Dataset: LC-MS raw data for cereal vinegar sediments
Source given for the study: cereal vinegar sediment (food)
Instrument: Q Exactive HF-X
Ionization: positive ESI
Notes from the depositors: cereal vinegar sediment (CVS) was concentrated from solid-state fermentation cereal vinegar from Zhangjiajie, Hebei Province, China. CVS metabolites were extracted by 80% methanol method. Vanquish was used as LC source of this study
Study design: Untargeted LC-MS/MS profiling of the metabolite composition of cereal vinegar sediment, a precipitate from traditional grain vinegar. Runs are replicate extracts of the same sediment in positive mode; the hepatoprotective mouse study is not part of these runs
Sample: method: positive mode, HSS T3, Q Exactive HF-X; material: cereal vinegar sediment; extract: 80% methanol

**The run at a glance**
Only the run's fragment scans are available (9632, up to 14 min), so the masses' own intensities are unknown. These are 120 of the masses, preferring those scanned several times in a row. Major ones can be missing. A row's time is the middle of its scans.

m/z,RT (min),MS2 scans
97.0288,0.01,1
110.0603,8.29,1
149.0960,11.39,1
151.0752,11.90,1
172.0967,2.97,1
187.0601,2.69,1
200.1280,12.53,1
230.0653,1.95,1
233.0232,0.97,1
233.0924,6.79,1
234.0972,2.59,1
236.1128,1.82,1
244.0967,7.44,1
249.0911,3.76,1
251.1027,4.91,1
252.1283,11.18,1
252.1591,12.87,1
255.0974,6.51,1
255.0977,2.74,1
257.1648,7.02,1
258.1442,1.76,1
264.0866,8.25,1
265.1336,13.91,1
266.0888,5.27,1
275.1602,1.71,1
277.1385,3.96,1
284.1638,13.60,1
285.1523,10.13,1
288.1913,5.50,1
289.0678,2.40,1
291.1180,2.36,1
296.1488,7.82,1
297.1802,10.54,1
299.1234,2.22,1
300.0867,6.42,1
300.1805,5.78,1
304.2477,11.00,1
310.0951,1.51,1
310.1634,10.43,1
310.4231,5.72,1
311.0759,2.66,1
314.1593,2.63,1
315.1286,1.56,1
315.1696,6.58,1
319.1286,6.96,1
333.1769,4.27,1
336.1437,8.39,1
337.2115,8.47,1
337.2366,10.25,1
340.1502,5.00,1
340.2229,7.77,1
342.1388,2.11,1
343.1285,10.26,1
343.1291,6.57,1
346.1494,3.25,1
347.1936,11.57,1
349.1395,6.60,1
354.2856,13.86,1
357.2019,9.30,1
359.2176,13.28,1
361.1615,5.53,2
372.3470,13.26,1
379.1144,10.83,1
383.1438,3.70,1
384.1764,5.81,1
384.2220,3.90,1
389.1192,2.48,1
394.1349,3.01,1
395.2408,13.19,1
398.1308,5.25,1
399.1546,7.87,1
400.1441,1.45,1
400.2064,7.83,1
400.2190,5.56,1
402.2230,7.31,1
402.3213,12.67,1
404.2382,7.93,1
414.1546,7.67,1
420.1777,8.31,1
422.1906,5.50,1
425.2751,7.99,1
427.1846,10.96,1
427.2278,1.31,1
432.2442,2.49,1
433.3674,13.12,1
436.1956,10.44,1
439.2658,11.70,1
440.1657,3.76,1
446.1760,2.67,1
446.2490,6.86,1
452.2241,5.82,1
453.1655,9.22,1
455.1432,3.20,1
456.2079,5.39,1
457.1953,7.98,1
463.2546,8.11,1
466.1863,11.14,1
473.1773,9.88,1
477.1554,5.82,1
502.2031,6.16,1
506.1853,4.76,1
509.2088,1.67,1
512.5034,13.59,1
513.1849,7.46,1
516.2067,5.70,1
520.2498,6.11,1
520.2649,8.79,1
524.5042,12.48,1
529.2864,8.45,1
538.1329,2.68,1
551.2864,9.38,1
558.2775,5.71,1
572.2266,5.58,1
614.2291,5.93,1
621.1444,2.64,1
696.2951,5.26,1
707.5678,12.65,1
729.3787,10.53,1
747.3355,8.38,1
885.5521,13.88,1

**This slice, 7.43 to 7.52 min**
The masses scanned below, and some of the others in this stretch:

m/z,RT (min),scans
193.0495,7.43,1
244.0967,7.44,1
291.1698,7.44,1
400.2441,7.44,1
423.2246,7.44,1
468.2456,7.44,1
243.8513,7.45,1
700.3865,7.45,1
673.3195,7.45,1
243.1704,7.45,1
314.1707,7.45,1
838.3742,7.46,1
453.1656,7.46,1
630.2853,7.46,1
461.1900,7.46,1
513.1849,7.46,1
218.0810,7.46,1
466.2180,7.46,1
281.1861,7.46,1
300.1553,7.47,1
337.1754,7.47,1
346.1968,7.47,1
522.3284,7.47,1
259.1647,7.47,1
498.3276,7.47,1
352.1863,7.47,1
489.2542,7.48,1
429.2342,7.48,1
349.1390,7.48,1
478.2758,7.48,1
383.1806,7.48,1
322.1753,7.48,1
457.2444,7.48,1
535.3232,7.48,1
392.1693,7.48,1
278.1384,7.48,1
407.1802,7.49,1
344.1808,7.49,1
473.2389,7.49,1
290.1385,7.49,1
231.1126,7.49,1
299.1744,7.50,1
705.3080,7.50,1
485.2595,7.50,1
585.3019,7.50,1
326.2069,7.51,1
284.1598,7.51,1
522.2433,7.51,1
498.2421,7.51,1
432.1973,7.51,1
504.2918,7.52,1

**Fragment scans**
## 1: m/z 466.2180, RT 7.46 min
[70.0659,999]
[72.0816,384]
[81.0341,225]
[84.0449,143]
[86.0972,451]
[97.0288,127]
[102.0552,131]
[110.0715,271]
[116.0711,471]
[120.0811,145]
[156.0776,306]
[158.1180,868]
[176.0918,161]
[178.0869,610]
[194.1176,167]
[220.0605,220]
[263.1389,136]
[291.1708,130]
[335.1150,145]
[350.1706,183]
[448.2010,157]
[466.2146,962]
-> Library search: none. No confident formula. Small ions: 158.1180 C8H16NO2+, 156.0776 C6H10N3O2+, 120.0811 C8H10N+, 116.0711 C5H10NO2+, 110.0715 C5H8N3+, 102.0552 C4H8NO2+, 97.0288 C5H5O2+, 86.0972 C5H12N+, 84.0449 C4H6NO+, 81.0341 C5H5O+, 72.0816 C4H10N+, 70.0659 C4H8N+. Commonly read as 110.0715 (histidine immonium), 86.0972 (leucine or isoleucine immonium), 70.0659 (proline immonium), though other structures fit.

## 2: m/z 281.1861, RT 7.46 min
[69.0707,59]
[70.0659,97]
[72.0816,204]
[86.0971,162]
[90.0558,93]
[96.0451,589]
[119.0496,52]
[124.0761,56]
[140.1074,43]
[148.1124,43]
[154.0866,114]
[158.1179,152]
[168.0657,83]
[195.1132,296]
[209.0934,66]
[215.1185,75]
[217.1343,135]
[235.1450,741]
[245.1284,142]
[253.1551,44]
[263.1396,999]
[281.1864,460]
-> Ion formula probably C15H25N2O3+.
Peak formulas, by exact mass:
69.0707 C5H9+
70.0659 C4H8N+
72.0816 C4H10N+
86.0971 C5H12N+
90.0558 C3H8NO2+
96.0451 C5H6NO+
119.0496 C8H7O+
124.0761 C7H10NO+
140.1074 C8H14NO+
148.1124 C10H14N+
154.0866 C8H12NO2+
158.1179 C8H16NO2+
168.0657 C8H10NO3+
195.1132 C10H15N2O2+ (C5H10O lost)
209.0934 C10H13N2O3+ (C5H12 lost)
215.1185 C13H15N2O+
217.1343 C13H17N2O+
235.1450 C13H19N2O2+ (C2H6O lost)
253.1551 C13H21N2O3+ (C2H4 lost)
281.1864 C15H25N2O3+ (precursor)

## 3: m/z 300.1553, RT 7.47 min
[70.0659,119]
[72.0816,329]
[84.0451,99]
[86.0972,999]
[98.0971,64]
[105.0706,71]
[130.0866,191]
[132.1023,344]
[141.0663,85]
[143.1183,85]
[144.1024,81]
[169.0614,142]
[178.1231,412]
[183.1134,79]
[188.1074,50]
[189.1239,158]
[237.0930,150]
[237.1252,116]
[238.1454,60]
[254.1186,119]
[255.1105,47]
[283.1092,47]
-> Ion formula probably C13H22N3O5+.
Peak formulas, by exact mass:
70.0659 C4H8N+
72.0816 C4H10N+
84.0451 C4H6NO+
86.0972 C5H12N+
98.0971 C6H12N+
105.0706 C8H9+
130.0866 C6H12NO2+
132.1023 C6H14NO2+
141.0663 C6H9N2O2+
143.1183 C7H15N2O+
144.1024 C7H14NO2+
169.0614 C7H9N2O3+
178.1231 C11H16NO+
183.1134 C9H15N2O2+
188.1074 C12H14NO+
189.1239 C8H17N2O3+
237.1252 C12H17N2O3+ (CH5NO2 lost)

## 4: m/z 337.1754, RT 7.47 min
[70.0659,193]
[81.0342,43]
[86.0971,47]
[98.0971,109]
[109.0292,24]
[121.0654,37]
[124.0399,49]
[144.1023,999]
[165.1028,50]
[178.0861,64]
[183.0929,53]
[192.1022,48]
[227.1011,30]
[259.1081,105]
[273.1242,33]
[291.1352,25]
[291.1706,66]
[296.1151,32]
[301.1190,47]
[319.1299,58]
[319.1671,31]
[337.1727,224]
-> Composition C17H25N2O5+; not identified further. Likely class: Carboxylic acids and derivatives.
Peak formulas, by exact mass:
70.0659 C4H8N+
81.0342 C5H5O+
86.0971 C5H12N+
98.0971 C6H12N+
124.0399 C6H6NO2+
144.1023 C7H14NO2+
165.1028 C9H13N2O+
178.0861 C10H12NO2+
183.0929 C12H11N2+
192.1022 C11H14NO2+
259.1081 C14H15N2O3+

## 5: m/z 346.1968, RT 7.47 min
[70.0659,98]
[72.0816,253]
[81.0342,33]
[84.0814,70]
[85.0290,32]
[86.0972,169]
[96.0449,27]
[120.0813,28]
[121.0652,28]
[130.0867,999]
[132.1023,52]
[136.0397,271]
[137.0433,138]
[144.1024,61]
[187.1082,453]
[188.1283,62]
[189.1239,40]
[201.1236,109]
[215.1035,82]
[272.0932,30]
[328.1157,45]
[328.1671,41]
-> C15H28N3O6+; most likely C15H27N3O6 as [M+H]+. No structure assigned.
Peak formulas, by exact mass:
70.0659 C4H8N+
72.0816 C4H10N+
84.0814 C5H10N+
86.0972 C5H12N+
130.0867 C6H12NO2+
132.1023 C6H14NO2+
136.0397 C7H6NO2+
144.1024 C7H14NO2+
187.1082 C8H15N2O3+
188.1283 C9H18NO3+
201.1236 C9H17N2O3+
215.1035 C9H15N2O4+

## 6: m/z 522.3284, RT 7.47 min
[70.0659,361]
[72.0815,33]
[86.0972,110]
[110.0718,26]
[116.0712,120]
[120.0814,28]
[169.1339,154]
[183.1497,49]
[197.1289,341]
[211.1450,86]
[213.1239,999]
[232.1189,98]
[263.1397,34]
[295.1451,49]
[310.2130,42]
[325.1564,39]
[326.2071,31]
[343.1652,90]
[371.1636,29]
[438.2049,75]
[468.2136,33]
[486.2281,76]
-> C26H44N5O6+; most likely C26H43N5O6 as [M+H]+. No structure assigned. Likely class: Polypeptides.
Peak formulas, by exact mass:
70.0659 C4H8N+
86.0972 C5H12N+
116.0712 C5H10NO2+
169.1339 C9H17N2O+
183.1497 C10H19N2O+
197.1289 C10H17N2O2+
211.1450 C11H19N2O2+
213.1239 C10H17N2O3+
232.1189 C10H18NO5+
310.2130 C16H28N3O3+

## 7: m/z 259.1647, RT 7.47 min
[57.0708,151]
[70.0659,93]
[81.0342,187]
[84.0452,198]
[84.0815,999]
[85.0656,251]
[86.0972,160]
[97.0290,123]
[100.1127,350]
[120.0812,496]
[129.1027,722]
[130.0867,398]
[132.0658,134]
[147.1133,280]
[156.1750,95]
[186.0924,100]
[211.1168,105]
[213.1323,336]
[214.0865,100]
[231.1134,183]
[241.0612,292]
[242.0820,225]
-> Ion formula probably C12H23N2O4+.
Peak formulas, by exact mass:
57.0708 C4H9+
70.0659 C4H8N+
81.0342 C5H5O+
84.0452 C4H6NO+
84.0815 C5H10N+
85.0656 C5H9O+
86.0972 C5H12N+
97.0290 C5H5O2+
100.1127 C6H14N+
120.0812 C8H10N+
129.1027 C6H13N2O+
130.0867 C6H12NO2+
132.0658 C5H10NO3+
147.1133 C6H15N2O2+
156.1750 C10H22N+

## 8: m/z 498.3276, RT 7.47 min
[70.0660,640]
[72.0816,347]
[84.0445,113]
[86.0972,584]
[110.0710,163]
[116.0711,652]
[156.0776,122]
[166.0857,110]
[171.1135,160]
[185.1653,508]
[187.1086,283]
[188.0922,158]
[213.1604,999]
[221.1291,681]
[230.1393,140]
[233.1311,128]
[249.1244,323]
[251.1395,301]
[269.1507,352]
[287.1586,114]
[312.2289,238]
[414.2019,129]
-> C24H44N5O6+; most likely C24H43N5O6 as [M+H]+. No structure assigned. Likely class: Polypeptides.
Peak formulas, by exact mass:
70.0660 C4H8N+
72.0816 C4H10N+
84.0445 C4H6NO+
86.0972 C5H12N+
110.0710 C5H8N3+
116.0711 C5H10NO2+
156.0776 C6H10N3O2+
166.0857 C7H10N4O+•
171.1135 C8H15N2O2+
185.1653 C10H21N2O+
187.1086 C8H15N2O3+
188.0922 C8H14NO4+
213.1604 C11H21N2O2+
221.1291 C12H17N2O2+
230.1393 C11H20NO4+
249.1244 C13H17N2O3+
251.1395 C13H19N2O3+
269.1507 C13H21N2O4+
312.2289 C16H30N3O3+

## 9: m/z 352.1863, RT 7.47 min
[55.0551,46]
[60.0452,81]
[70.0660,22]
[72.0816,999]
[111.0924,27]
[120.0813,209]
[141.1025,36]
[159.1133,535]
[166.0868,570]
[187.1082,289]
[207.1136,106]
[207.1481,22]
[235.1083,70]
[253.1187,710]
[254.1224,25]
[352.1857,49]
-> [M+H]+ of C17H25N3O5; a weak lead is Val-Ser-Phe, CC(C)C(N)C(=O)NC(CO)C(=O)NC(Cc1ccccc1)C(=O)O or something close to it. Likely class: Polypeptides.
Peak formulas, by exact mass:
55.0551 C4H7+
60.0452 C2H6NO+
72.0816 C4H10N+
120.0813 C8H10N+
159.1133 C7H15N2O2+
166.0868 C9H12NO2+
187.1082 C8H15N2O3+
207.1136 C11H15N2O2+
235.1083 C12H15N2O3+
253.1187 C12H17N2O4+ (C5H9NO lost)
352.1857 C17H26N3O5+ (precursor)

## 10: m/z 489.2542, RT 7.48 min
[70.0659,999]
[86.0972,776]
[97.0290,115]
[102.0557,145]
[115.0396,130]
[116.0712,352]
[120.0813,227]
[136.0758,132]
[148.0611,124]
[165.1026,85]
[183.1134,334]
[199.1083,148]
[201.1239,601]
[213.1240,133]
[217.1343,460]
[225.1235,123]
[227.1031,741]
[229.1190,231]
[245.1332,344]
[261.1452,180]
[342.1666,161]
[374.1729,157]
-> Ion formula probably C21H37N4O9+.
Peak formulas, by exact mass:
70.0659 C4H8N+
86.0972 C5H12N+
97.0290 C5H5O2+
102.0557 C4H8NO2+
115.0396 C5H7O3+
116.0712 C5H10NO2+
120.0813 C8H10N+
136.0758 C8H10NO+
148.0611 C5H10NO4+
165.1026 C9H13N2O+
183.1134 C9H15N2O2+
199.1083 C9H15N2O3+
201.1239 C9H17N2O3+
213.1240 C10H17N2O3+
217.1343 C13H17N2O+
225.1235 C11H17N2O3+
227.1031 C10H15N2O4+
229.1190 C10H17N2O4+
245.1332 C19H17+
261.1452 C11H21N2O5+
342.1666 C15H24N3O6+
374.1729 C19H24N3O5+

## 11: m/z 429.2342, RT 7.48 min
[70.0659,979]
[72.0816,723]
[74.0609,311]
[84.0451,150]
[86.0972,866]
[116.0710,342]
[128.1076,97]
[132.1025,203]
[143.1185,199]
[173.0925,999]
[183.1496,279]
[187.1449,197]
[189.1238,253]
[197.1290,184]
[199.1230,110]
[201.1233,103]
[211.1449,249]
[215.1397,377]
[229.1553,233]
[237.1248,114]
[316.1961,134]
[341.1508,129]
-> Ion formula probably C19H33N4O7+.
Peak formulas, by exact mass:
70.0659 C4H8N+
72.0816 C4H10N+
74.0609 C3H8NO+
84.0451 C4H6NO+
86.0972 C5H12N+
116.0710 C5H10NO2+
128.1076 C7H14NO+
132.1025 C6H14NO2+
143.1185 C7H15N2O+
173.0925 C7H13N2O3+
183.1496 C10H19N2O+
187.1449 C9H19N2O2+
189.1238 C8H17N2O3+
197.1290 C10H17N2O2+
199.1230 C13H15N2+
211.1449 C11H19N2O2+
215.1397 C10H19N2O3+
229.1553 C11H21N2O3+
237.1248 C12H17N2O3+

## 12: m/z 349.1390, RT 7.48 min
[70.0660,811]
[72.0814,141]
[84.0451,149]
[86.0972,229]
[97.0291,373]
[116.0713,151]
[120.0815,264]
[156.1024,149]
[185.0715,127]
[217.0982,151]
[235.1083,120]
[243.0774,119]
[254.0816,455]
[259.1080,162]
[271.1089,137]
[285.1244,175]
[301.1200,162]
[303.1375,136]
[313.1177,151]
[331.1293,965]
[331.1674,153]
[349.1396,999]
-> Composition C17H21N2O6+; not identified further.
Peak formulas, by exact mass:
70.0660 C4H8N+
72.0814 C4H10N+
84.0451 C4H6NO+
86.0972 C5H12N+
97.0291 C5H5O2+
116.0713 C5H10NO2+
120.0815 C8H10N+
156.1024 C8H14NO2+
185.0715 C11H9N2O+
217.0982 C12H13N2O2+
235.1083 C12H15N2O3+
243.0774 C13H11N2O3+
254.0816 C15H12NO3+
259.1080 C14H15N2O3+ (C3H6O3 lost)
271.1089 C15H15N2O3+ (C2H6O3 lost)
285.1244 C16H17N2O3+ (CH2O2 + H2O lost)
301.1200 C16H17N2O4+ (CH4O2 lost)
331.1293 C17H19N2O5+ (H2O lost)
349.1396 C17H21N2O6+ (precursor)

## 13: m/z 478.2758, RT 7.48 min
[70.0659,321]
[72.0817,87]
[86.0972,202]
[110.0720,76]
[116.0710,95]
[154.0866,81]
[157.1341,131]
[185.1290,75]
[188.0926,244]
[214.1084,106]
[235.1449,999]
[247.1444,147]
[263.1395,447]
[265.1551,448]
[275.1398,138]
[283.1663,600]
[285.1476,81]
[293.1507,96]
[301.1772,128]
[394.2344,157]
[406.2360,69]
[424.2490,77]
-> Ion formula probably C21H40N3O9+. This spectrum alone may not be enough to confirm it.
Peak formulas, by exact mass:
70.0659 C4H8N+
72.0817 C4H10N+
86.0972 C5H12N+
110.0720 C5H8N3+
116.0710 C5H10NO2+
154.0866 C8H12NO2+
157.1341 C8H17N2O+
185.1290 C9H17N2O2+
188.0926 C8H14NO4+
214.1084 C10H16NO4+
235.1449 C13H19N2O2+
247.1444 C14H19N2O2+
283.1663 C14H23N2O4+
301.1772 C14H25N2O5+
394.2344 C20H32N3O5+
406.2360 C21H32N3O5+

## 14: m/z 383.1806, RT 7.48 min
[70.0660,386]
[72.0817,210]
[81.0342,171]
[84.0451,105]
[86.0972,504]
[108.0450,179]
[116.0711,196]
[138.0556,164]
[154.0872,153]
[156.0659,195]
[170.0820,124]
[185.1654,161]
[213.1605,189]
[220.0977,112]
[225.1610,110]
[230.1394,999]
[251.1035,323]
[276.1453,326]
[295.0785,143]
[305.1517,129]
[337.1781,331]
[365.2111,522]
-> Ion formula probably C18H27N2O7+. Another ion of the same compound would help confirm this.
Peak formulas, by exact mass:
70.0660 C4H8N+
72.0817 C4H10N+
81.0342 C5H5O+
84.0451 C4H6NO+
86.0972 C5H12N+
108.0450 C6H6NO+
116.0711 C5H10NO2+
138.0556 C7H8NO2+
154.0872 C8H12NO2+
156.0659 C7H10NO3+
170.0820 C8H12NO3+
185.1654 C10H21N2O+
213.1605 C11H21N2O2+
220.0977 C12H14NO3+
225.1610 C12H21N2O2+
230.1394 C11H20NO4+
251.1035 C12H15N2O4+
276.1453 C12H22NO6+
305.1517 C16H21N2O4+ (C2H6O3 lost)
337.1781 C17H25N2O5+ (CH2O2 lost)

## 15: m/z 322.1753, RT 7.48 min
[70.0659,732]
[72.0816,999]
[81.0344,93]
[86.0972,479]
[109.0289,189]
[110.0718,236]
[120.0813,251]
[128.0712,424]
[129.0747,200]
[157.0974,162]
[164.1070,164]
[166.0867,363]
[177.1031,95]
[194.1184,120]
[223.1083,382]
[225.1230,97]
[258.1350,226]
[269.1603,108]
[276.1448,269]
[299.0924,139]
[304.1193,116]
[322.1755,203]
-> Ion formula probably C16H24N3O4+.
Chance of each structure for C16H23N3O4 [M+H]+:
Val-Gly-Phe, CC(C)C(N)C(=O)NCC(=O)NC(Cc1ccccc1)C(=O)O (13%)
none of these (87%)
Peak formulas, by exact mass:
70.0659 C4H8N+
72.0816 C4H10N+
81.0344 C5H5O+
86.0972 C5H12N+
109.0289 C6H5O2+
110.0718 C5H8N3+
120.0813 C8H10N+
128.0712 C6H10NO2+
157.0974 C7H13N2O2+
164.1070 C10H14NO+
166.0867 C9H12NO2+
177.1031 C10H13N2O+
194.1184 C11H16NO2+
223.1083 C11H15N2O3+ (C5H9NO lost)
322.1755 C16H24N3O4+ (precursor)

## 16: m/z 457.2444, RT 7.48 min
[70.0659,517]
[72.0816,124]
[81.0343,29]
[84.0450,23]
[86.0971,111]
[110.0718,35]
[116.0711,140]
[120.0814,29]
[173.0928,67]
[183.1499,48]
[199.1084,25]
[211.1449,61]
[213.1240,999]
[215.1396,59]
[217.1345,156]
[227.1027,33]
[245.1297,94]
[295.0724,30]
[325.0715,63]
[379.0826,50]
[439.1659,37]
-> C24H33N4O5+; most likely C24H32N4O5 as [M+H]+. No structure assigned. Likely class: Polypeptides.
Chance of each structure for C24H32N4O5 [M+H]+:
O=C(NC(Cc1ccccc1)C(=O)N1CCCC1C(=O)N1CCCC1C(=O)O)C1CCCN1 (in silico) (11%)
NC(Cc1ccccc1)C(=O)N1CCCC1C(=O)N1CCCC1C(=O)N1CCCC1C(=O)O (in silico) (6%)
none of these (83%)
Peak formulas, by exact mass:
70.0659 C4H8N+
72.0816 C4H10N+
86.0971 C5H12N+
116.0711 C5H10NO2+
173.0928 C7H13N2O3+
183.1499 C10H19N2O+
211.1449 C11H19N2O2+
213.1240 C10H17N2O3+
215.1396 C10H19N2O3+
217.1345 C13H17N2O+
245.1297 C14H17N2O2+

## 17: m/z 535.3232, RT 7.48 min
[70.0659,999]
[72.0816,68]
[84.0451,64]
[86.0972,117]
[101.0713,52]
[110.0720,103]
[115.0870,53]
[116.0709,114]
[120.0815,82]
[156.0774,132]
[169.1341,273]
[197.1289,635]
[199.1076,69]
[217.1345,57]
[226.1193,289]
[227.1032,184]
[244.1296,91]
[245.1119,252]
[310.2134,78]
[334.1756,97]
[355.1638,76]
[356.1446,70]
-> C26H43N6O6+; most likely C26H42N6O6 as [M+H]+. No structure assigned.
Chance of each structure for C26H42N6O6 [M+H]+:
CCC(C)C1NC(=O)C2CCCN2C(=O)C(CCC(N)=O)NC(=O)C(C(C)C)NC(=O)C2CCCN2C1=O (in silico) (8%)
CCC(C)C1NC(=O)C(C(C)C)NC(=O)C2CCCN2C(=O)CNC(=O)C2CCCN2C(=O)C(C)NC1=O (in silico) (3%)
none of these (89%)
Peak formulas, by exact mass:
70.0659 C4H8N+
72.0816 C4H10N+
84.0451 C4H6NO+
86.0972 C5H12N+
101.0713 C4H9N2O+
110.0720 C5H8N3+
115.0870 C5H11N2O+
116.0709 C5H10NO2+
120.0815 C8H10N+
156.0774 C6H10N3O2+
169.1341 C9H17N2O+
197.1289 C10H17N2O2+
217.1345 C13H17N2O+
226.1193 C10H16N3O3+
227.1032 C10H15N2O4+
244.1296 C10H18N3O4+
310.2134 C16H28N3O3+
355.1638 C15H23N4O6+

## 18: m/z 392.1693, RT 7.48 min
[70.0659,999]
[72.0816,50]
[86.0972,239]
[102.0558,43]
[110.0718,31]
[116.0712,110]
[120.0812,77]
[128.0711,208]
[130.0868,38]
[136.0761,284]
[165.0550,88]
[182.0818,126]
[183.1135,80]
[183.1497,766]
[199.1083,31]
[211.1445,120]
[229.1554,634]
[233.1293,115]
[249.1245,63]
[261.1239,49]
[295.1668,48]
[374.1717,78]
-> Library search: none. No confident formula. Small ions: 136.0761 C8H10NO+, 128.0711 C6H10NO2+, 120.0812 C8H10N+, 116.0712 C5H10NO2+, 86.0972 C5H12N+, 70.0659 C4H8N+. Commonly read as 136.0761 (tyrosine immonium), 86.0972 (leucine or isoleucine immonium), 70.0659 (proline immonium), though other structures fit.

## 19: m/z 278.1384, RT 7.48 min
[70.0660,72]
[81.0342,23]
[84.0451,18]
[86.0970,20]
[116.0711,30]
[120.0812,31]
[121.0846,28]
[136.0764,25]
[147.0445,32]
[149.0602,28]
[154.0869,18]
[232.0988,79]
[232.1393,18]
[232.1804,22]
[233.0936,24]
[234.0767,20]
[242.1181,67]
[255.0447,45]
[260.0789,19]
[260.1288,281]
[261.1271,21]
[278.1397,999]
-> C15H20NO4+; most likely C15H19NO4 as [M+H]+. No structure assigned.
Chance of each structure for C15H19NO4 [M+H]+:
CCCC=CC(=O)NC(Cc1ccc(O)cc1)C(=O)O (in silico) (12%)
CC(C)CC(=O)C(=O)NC(Cc1ccccc1)C(=O)O (in silico) (4%)
none of these (84%)
Peak formulas, by exact mass:
70.0660 C4H8N+
81.0342 C5H5O+
84.0451 C4H6NO+
86.0970 C5H12N+
116.0711 C5H10NO2+
120.0812 C8H10N+
136.0764 C8H10NO+
147.0445 C9H7O2+
149.0602 C9H9O2+
154.0869 C8H12NO2+
232.0988 C13H14NO3+ (C2H6O lost)
234.0767 C12H12NO4+ (C3H8 lost)
242.1181 C15H16NO2+ (2 H2O lost)
260.1288 C15H18NO3+ (H2O lost)
278.1397 C15H20NO4+ (precursor)

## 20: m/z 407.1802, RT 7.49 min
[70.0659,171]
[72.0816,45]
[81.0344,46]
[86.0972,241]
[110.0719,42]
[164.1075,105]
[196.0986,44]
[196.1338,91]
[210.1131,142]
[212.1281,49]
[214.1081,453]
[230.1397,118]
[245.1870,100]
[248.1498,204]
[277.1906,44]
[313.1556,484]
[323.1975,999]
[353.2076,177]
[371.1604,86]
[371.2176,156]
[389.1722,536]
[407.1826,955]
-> Ion formula probably C20H27N2O7+. Another ion of the same compound would help confirm this.
Peak formulas, by exact mass:
70.0659 C4H8N+
72.0816 C4H10N+
81.0344 C5H5O+
86.0972 C5H12N+
164.1075 C10H14NO+
196.0986 C10H14NO3+
196.1338 C11H18NO2+
210.1131 C11H16NO3+
212.1281 C11H18NO3+
214.1081 C10H16NO4+
230.1397 C11H20NO4+
248.1498 C11H22NO5+
313.1556 C18H21N2O3+ (C2H6O4 lost)
323.1975 C17H27N2O4+ (C3O3 lost)
389.1722 C20H25N2O6+ (H2O lost)
407.1826 C20H27N2O7+ (precursor)

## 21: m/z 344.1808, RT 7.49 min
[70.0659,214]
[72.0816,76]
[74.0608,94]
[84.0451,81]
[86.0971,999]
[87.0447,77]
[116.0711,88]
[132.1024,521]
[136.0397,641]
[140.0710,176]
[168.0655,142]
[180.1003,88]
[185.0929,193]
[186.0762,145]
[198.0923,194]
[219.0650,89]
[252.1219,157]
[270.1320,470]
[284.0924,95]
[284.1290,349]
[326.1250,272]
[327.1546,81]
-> Ion formula probably C15H26N3O6+.
Peak formulas, by exact mass:
70.0659 C4H8N+
72.0816 C4H10N+
74.0608 C3H8NO+
84.0451 C4H6NO+
86.0971 C5H12N+
87.0447 C4H7O2+
116.0711 C5H10NO2+
132.1024 C6H14NO2+
136.0397 C7H6NO2+
140.0710 C7H10NO2+
168.0655 C8H10NO3+
185.0929 C8H13N2O3+
186.0762 C8H12NO4+
198.0923 C13H12NO+

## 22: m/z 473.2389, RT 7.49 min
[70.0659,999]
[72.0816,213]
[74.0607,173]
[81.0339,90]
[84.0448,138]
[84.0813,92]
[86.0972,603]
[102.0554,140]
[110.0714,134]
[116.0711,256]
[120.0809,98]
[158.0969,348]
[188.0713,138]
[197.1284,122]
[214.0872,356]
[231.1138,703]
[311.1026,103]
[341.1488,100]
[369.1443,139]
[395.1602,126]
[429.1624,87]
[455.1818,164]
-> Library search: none. No confident formula. Small ions: 158.0969 C11H12N+, 120.0809 C8H10N+, 116.0711 C5H10NO2+, 110.0714 C5H8N3+, 102.0554 C4H8NO2+, 86.0972 C5H12N+, 84.0813 C5H10N+, 84.0448 C4H6NO+, 81.0339 C5H5O+, 74.0607 C3H8NO+, 72.0816 C4H10N+, 70.0659 C4H8N+. Commonly read as 86.0972 (leucine or isoleucine immonium), 70.0659 (proline immonium), though other structures fit.

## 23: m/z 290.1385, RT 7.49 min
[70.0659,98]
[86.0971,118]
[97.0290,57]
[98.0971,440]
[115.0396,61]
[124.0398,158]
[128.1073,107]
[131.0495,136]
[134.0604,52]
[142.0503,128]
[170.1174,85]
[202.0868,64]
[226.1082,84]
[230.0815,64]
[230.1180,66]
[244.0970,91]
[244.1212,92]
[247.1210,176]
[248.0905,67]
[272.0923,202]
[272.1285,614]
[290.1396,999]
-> Ion formula probably C16H20NO4+.
Peak formulas, by exact mass:
70.0659 C4H8N+
86.0971 C5H12N+
97.0290 C5H5O2+
98.0971 C6H12N+
115.0396 C5H7O3+
124.0398 C6H6NO2+
128.1073 C7H14NO+
131.0495 C9H7O+
134.0604 C8H8NO+
142.0503 C6H8NO3+
170.1174 C9H16NO2+
202.0868 C12H12NO2+ (C4H8O2 lost)
226.1082 C11H16NO4+ (C5H4 lost)
230.0815 C13H12NO3+ (C3H8O lost)
230.1180 C14H16NO2+ (C2H4O2 lost)
244.0970 C14H14NO3+ (C2H6O lost)
247.1210 C14H17NO3+•
272.1285 C16H18NO3+ (H2O lost)
290.1396 C16H20NO4+ (precursor)

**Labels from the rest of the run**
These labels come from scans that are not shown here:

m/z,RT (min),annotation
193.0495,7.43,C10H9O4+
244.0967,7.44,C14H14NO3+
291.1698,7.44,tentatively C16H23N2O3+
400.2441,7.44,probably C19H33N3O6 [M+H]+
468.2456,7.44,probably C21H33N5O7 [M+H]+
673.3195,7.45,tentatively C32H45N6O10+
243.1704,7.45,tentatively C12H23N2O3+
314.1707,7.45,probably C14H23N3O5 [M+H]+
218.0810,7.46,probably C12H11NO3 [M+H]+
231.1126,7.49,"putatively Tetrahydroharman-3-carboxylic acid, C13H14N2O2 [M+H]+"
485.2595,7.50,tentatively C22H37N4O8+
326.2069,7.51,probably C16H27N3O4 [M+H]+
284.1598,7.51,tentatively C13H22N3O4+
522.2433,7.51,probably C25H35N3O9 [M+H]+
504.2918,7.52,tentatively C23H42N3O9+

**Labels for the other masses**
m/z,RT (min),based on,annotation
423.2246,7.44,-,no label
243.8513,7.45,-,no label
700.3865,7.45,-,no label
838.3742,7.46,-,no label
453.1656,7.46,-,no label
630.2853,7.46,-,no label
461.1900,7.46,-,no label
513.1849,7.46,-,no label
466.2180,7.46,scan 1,no label
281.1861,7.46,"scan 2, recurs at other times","tentatively C15H25N2O3+ (perhaps background, or a peak's tail)"
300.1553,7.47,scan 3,tentatively C13H22N3O5+
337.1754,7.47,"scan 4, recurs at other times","C17H25N2O5+ (perhaps background, or a peak's tail)"
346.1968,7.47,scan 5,probably C15H27N3O6 [M+H]+
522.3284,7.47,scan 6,probably C26H43N5O6 [M+H]+
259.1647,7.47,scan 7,tentatively C12H23N2O4+
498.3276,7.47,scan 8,probably C24H43N5O6 [M+H]+
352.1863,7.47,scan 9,"tentatively Val-Ser-Phe or an isomer, C17H25N3O5 [M+H]+"
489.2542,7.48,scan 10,tentatively C21H37N4O9+
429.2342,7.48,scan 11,tentatively C19H33N4O7+
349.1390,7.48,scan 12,C17H21N2O6+
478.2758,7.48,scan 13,tentatively C21H40N3O9+
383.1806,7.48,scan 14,tentatively C18H27N2O7+
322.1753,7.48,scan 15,tentatively C16H24N3O4+
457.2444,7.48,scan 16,probably C24H32N4O5 [M+H]+
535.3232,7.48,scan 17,probably C26H42N6O6 [M+H]+
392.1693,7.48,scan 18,no label
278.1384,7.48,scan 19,probably C15H19NO4 [M+H]+
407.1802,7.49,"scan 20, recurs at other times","tentatively C20H27N2O7+ (perhaps background, or a peak's tail)"
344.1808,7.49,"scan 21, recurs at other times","tentatively C15H26N3O6+ (perhaps background, or a peak's tail)"
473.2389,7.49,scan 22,no label
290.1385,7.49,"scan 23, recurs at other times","tentatively C16H20NO4+ (perhaps background, or a peak's tail)"
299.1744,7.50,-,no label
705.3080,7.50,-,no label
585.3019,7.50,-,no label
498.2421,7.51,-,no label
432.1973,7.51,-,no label